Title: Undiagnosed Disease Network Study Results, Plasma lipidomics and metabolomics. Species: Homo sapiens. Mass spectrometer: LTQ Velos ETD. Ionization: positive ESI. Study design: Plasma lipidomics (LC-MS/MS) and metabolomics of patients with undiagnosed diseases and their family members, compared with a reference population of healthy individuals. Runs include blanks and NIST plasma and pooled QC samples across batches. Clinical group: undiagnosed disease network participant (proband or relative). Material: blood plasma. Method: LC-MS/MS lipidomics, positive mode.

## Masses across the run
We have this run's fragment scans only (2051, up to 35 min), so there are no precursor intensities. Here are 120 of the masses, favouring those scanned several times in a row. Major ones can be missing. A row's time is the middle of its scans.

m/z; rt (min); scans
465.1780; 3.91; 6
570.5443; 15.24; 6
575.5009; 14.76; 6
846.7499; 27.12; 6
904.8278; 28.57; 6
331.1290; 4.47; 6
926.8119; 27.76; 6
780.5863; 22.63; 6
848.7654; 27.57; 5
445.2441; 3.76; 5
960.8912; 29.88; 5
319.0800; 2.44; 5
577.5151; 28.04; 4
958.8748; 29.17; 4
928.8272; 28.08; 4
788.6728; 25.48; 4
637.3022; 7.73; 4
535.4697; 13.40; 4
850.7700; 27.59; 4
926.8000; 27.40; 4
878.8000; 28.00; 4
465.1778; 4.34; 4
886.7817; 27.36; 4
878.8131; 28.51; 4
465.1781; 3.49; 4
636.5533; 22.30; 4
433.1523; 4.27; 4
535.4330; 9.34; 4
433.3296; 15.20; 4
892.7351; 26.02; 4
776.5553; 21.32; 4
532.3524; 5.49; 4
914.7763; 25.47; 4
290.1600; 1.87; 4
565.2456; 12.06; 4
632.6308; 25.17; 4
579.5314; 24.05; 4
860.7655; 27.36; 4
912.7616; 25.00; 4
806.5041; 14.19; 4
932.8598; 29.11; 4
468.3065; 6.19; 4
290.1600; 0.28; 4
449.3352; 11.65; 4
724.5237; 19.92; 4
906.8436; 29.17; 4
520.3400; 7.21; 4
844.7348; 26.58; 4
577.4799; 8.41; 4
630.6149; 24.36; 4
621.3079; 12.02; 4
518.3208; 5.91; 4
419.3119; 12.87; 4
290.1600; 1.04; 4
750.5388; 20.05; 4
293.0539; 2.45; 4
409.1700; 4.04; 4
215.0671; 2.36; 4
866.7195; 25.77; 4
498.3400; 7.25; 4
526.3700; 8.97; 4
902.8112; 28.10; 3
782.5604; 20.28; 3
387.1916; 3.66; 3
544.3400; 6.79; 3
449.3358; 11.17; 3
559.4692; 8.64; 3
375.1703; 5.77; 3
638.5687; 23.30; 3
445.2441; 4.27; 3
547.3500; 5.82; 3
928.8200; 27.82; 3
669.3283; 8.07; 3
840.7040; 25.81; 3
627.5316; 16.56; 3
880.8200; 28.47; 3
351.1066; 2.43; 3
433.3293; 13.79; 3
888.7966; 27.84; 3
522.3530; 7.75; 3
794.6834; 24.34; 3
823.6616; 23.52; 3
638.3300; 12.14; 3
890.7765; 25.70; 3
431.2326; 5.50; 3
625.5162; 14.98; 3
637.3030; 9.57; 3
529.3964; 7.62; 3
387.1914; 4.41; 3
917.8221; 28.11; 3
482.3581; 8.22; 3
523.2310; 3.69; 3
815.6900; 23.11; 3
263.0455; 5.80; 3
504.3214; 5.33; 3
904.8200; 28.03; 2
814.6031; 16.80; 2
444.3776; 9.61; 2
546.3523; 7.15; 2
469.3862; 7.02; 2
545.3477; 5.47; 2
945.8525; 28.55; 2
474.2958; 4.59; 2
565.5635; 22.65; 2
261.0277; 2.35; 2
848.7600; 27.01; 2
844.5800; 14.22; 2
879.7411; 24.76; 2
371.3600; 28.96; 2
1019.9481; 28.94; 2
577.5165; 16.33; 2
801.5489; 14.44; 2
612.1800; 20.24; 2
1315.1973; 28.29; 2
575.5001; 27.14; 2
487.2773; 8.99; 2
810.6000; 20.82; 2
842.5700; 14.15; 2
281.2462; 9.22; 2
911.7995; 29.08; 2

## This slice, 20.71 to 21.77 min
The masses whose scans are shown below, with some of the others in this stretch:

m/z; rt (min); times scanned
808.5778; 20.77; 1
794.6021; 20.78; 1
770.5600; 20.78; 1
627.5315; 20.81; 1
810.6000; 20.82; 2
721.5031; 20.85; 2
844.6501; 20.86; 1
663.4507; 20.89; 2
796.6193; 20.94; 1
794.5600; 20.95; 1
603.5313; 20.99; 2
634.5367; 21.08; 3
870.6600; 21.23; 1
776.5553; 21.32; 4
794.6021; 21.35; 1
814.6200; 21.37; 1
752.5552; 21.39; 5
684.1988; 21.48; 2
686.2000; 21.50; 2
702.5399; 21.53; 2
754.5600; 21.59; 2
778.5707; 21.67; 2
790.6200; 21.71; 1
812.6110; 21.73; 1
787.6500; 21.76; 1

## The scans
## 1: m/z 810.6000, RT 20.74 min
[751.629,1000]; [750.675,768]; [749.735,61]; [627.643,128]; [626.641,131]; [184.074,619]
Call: phosphatidylcholine; PC 38:4; C46H84NO8P; [M+H]+. Sum composition; the individual chains are not resolved.
Assigned peaks: 184.074 = C5H15NO4P+ | 627.643 = C44H83O+ (C2H2NO7P lost)

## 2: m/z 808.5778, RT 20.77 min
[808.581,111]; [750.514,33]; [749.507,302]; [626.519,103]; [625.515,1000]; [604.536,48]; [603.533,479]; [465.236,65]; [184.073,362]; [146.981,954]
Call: Composition C44H84NNaO8P+; not identified further. (p = 0.95). Class: Glycerophospholipids.
Assigned peaks: 146.981 = C2H5NaO4P+ | 465.236 = C23H39NaO6P+ | 603.533 = C39H71O4+ | 749.507 = C41H75NaO8P+ (C3H9N lost) | 808.581 = precursor

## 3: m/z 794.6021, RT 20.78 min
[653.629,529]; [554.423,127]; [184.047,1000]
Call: Tentative composition C46H85NO7P+. Some main peaks are unassigned, so the spectrum may be mixed.

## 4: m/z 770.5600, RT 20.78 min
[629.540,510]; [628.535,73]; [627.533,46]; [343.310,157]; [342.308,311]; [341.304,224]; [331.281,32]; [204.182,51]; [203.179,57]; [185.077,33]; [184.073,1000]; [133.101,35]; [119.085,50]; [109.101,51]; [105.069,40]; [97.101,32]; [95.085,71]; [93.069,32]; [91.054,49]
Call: By mass alone: 119.085 C9H11+, 109.101 C8H13+, 95.085 C7H11+.

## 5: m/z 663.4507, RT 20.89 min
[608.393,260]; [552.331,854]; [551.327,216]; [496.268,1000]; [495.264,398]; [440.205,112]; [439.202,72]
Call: Likely Tris(2,4-di-tert-butylphenyl)phosphate, CC(C)(C)c1ccc(OP(=O)(Oc2ccc(C(C)(C)C)cc2C(C)(C)C)Oc2ccc(C(C)(C)C)cc2C(C)(C)C)c(C(C)(C)C)c1 (C42H63O4P, [M+H]+). Some main peaks are unassigned, so the spectrum may be mixed.

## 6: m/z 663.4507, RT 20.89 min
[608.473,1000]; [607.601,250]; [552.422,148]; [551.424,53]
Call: Composition C42H64O4P+; not identified further. A better scan would help confirm this. Some main peaks are unassigned, so the spectrum may be mixed.

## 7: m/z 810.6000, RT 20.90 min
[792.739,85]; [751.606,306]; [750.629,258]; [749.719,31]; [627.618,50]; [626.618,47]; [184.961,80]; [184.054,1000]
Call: Tentative composition C46H85NO8P+. A better scan would help confirm this. Some main peaks are unassigned, so the spectrum may be mixed.

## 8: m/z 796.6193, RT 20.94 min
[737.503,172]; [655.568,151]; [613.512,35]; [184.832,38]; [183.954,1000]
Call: Tentative composition C46H87NO7P+. A better scan would help confirm this.

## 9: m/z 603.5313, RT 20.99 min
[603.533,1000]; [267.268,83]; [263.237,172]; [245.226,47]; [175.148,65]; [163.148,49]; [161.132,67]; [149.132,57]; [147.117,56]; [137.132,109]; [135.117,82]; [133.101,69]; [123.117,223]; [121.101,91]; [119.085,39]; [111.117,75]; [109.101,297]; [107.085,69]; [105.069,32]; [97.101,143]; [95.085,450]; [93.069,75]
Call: Composition C39H71O4+; not identified further. (p = 1.00). Class: Glycerolipids.
Assigned peaks: 93.069 = C7H9+ | 95.085 = C7H11+ | 97.101 = C7H13+ | 105.069 = C8H9+ | 107.085 = C8H11+ | 109.101 = C8H13+ | 111.117 = C8H15+ | 119.085 = C9H11+ | 121.101 = C9H13+ | 123.117 = C9H15+ | 133.101 = C10H13+ | 135.117 = C10H15+ | 137.132 = C10H17+ | 147.117 = C11H15+ | 149.132 = C11H17+ | 161.132 = C12H17+ | 163.148 = C12H19+ | 175.148 = C13H19+ | 245.226 = C18H29+ | 263.237 = C18H31O+ | 267.268 = C18H35O+ | 603.533 = precursor

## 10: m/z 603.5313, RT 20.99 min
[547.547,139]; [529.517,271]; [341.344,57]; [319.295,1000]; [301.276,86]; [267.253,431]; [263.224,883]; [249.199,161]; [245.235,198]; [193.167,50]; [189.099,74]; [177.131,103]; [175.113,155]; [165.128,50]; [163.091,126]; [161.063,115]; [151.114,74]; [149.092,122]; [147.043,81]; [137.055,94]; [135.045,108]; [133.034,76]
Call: Tentative composition C39H71O4+.

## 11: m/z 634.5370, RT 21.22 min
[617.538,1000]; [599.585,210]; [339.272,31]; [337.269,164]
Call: Composition C39H72NO5+; not identified further. (p = 0.92).
Assigned peaks: 617.538 = C39H71NO4+•

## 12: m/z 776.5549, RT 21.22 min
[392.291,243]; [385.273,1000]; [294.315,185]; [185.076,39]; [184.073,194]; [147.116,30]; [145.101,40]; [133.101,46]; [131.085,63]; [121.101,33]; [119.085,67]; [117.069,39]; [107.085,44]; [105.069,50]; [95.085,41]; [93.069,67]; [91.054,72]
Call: Composition C45H79NO7P+; not identified further. (p = 1.00).
Assigned peaks: 91.054 = C7H7+ | 93.069 = C7H9+ | 95.085 = C7H11+ | 105.069 = C8H9+ | 107.085 = C8H11+ | 119.085 = C9H11+ | 131.085 = C10H11+ | 133.101 = C10H13+ | 145.101 = C11H13+ | 184.073 = C5H15NO4P+ | 294.315 = C20H40N+ | 385.273 = C25H37O3+ | 392.291 = C20H43NO4P+

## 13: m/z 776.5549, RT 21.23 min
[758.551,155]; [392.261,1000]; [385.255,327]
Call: Tentative composition C45H79NO7P+. A better scan would help confirm this. (p = 0.83)

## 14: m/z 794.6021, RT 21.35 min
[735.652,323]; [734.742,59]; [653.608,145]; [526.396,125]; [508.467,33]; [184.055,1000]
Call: Tentative composition C46H85NO7P+. Some main peaks are unassigned, so the spectrum may be mixed.

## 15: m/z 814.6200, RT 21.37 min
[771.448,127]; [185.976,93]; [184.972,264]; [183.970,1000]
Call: Tentative composition C46H87NO8P+. The selected precursor is its M+2 isotope peak.

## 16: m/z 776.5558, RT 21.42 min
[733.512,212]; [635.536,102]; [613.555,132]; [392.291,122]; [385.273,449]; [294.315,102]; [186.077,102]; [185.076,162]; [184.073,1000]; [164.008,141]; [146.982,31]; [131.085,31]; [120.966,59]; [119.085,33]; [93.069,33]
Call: Composition C45H79NO7P+; not identified further. (p = 0.99). Class: Glycerophospholipids.
Assigned peaks: 184.073 = C5H15NO4P+ | 294.315 = C20H40N+ | 385.273 = C25H37O3+ | 392.291 = C20H43NO4P+ | 613.555 = C41H73O3+ (C4H6NO4P lost)

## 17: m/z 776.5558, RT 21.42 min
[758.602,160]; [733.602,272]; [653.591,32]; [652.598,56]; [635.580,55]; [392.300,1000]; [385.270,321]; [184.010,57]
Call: Composition C45H79NO7P+; not identified further.

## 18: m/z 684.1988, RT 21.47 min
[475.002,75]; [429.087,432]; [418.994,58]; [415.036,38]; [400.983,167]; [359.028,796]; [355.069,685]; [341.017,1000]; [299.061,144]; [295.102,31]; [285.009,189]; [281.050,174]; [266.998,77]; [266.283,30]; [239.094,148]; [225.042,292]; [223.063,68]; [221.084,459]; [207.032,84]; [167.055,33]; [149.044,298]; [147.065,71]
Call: By mass alone: 149.044 C5H9O5+, 147.065 C6H11O4+.

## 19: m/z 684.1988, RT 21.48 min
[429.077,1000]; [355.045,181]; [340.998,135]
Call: Likely siloxane background ion. A better scan would help confirm this. (p = 0.93)

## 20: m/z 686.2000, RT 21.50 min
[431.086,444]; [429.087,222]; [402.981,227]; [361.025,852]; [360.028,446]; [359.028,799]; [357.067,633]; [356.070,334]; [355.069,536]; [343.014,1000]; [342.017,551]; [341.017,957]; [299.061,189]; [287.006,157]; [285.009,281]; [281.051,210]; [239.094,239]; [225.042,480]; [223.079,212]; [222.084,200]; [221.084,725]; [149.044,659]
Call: By mass alone: 149.044 C5H9O5+.

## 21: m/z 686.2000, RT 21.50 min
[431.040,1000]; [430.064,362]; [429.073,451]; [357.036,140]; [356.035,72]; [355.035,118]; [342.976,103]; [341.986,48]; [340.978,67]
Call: Likely siloxane background ion. A better scan would help confirm this. (p = 0.93)

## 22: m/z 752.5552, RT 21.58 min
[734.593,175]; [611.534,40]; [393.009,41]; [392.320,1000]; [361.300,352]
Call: Tentative composition C43H79NO7P+. (p = 0.72)

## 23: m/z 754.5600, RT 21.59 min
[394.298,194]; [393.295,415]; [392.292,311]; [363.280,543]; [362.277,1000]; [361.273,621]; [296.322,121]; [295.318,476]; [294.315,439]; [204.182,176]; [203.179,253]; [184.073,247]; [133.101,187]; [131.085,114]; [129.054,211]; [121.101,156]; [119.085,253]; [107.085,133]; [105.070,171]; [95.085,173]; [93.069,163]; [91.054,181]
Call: By mass alone: 133.101 C10H13+, 131.085 C10H11+, 129.054 C6H9O3+, 121.101 C9H13+, 119.085 C9H11+, 107.085 C8H11+, 105.070 C8H9+, 95.085 C7H11+, 93.069 C7H9+, 91.054 C7H7+. Often a marker: 91.054 (benzyl or tropylium); isomers are possible.

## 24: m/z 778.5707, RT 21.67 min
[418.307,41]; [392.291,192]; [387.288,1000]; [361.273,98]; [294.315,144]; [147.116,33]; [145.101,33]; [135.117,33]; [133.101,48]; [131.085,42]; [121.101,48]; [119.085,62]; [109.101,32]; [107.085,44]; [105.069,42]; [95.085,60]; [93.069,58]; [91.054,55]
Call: Composition C45H81NO7P+; not identified further. (p = 1.00).
Assigned peaks: 91.054 = C7H7+ | 93.069 = C7H9+ | 95.085 = C7H11+ | 105.069 = C8H9+ | 107.085 = C8H11+ | 119.085 = C9H11+ | 121.101 = C9H13+ | 131.085 = C10H11+ | 133.101 = C10H13+ | 294.315 = C20H40N+ | 361.273 = C23H37O3+ | 387.288 = C25H39O3+ | 392.291 = C20H43NO4P+ | 418.307 = C22H45NO4P+

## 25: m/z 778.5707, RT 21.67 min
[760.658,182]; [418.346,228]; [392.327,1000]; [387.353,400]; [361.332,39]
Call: Composition C45H81NO7P+; not identified further. (p = 0.98). Class: Glycerophospholipids. A better scan would help confirm this.
Assigned peaks: 392.327 = C21H47NO3P+ | 418.346 = C30H44N+

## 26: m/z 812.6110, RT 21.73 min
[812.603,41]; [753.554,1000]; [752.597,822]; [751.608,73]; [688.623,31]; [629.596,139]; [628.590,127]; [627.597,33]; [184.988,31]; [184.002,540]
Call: Tentative composition C46H87NO8P+. A better scan would help confirm this.

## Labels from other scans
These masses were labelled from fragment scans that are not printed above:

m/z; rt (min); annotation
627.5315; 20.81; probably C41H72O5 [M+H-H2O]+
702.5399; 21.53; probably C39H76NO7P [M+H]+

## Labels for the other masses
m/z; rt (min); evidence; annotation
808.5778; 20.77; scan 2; C44H84NNaO8P+
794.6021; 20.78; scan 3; tentatively C46H85NO7P+ (the spectrum may be mixed)
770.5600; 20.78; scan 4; not assigned
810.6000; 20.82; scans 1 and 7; PC 38:4, C46H84NO8P [M+H]+
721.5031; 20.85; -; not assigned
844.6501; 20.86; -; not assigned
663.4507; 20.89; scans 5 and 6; likely Tris(2,4-di-tert-butylphenyl)phosphate, C42H63O4P [M+H]+ (the spectrum may be mixed), usually a lab contaminant
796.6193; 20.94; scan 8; tentatively C46H87NO7P+
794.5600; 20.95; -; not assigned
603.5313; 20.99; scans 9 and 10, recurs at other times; C39H71O4+ (perhaps background, or a peak's tail)
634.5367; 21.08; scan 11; C39H72NO5+
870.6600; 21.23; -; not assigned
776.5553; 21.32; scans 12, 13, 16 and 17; C45H79NO7P+
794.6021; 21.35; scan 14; tentatively C46H85NO7P+ (the spectrum may be mixed)
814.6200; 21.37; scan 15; perhaps an isotope peak of C46H87NO8P+
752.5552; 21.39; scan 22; tentatively C43H79NO7P+
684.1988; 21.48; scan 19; probably a siloxane background ion
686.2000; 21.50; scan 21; probably a siloxane background ion
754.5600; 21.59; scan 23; not assigned
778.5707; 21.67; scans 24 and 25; C45H81NO7P+
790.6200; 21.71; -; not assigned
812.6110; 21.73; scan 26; tentatively C46H87NO8P+
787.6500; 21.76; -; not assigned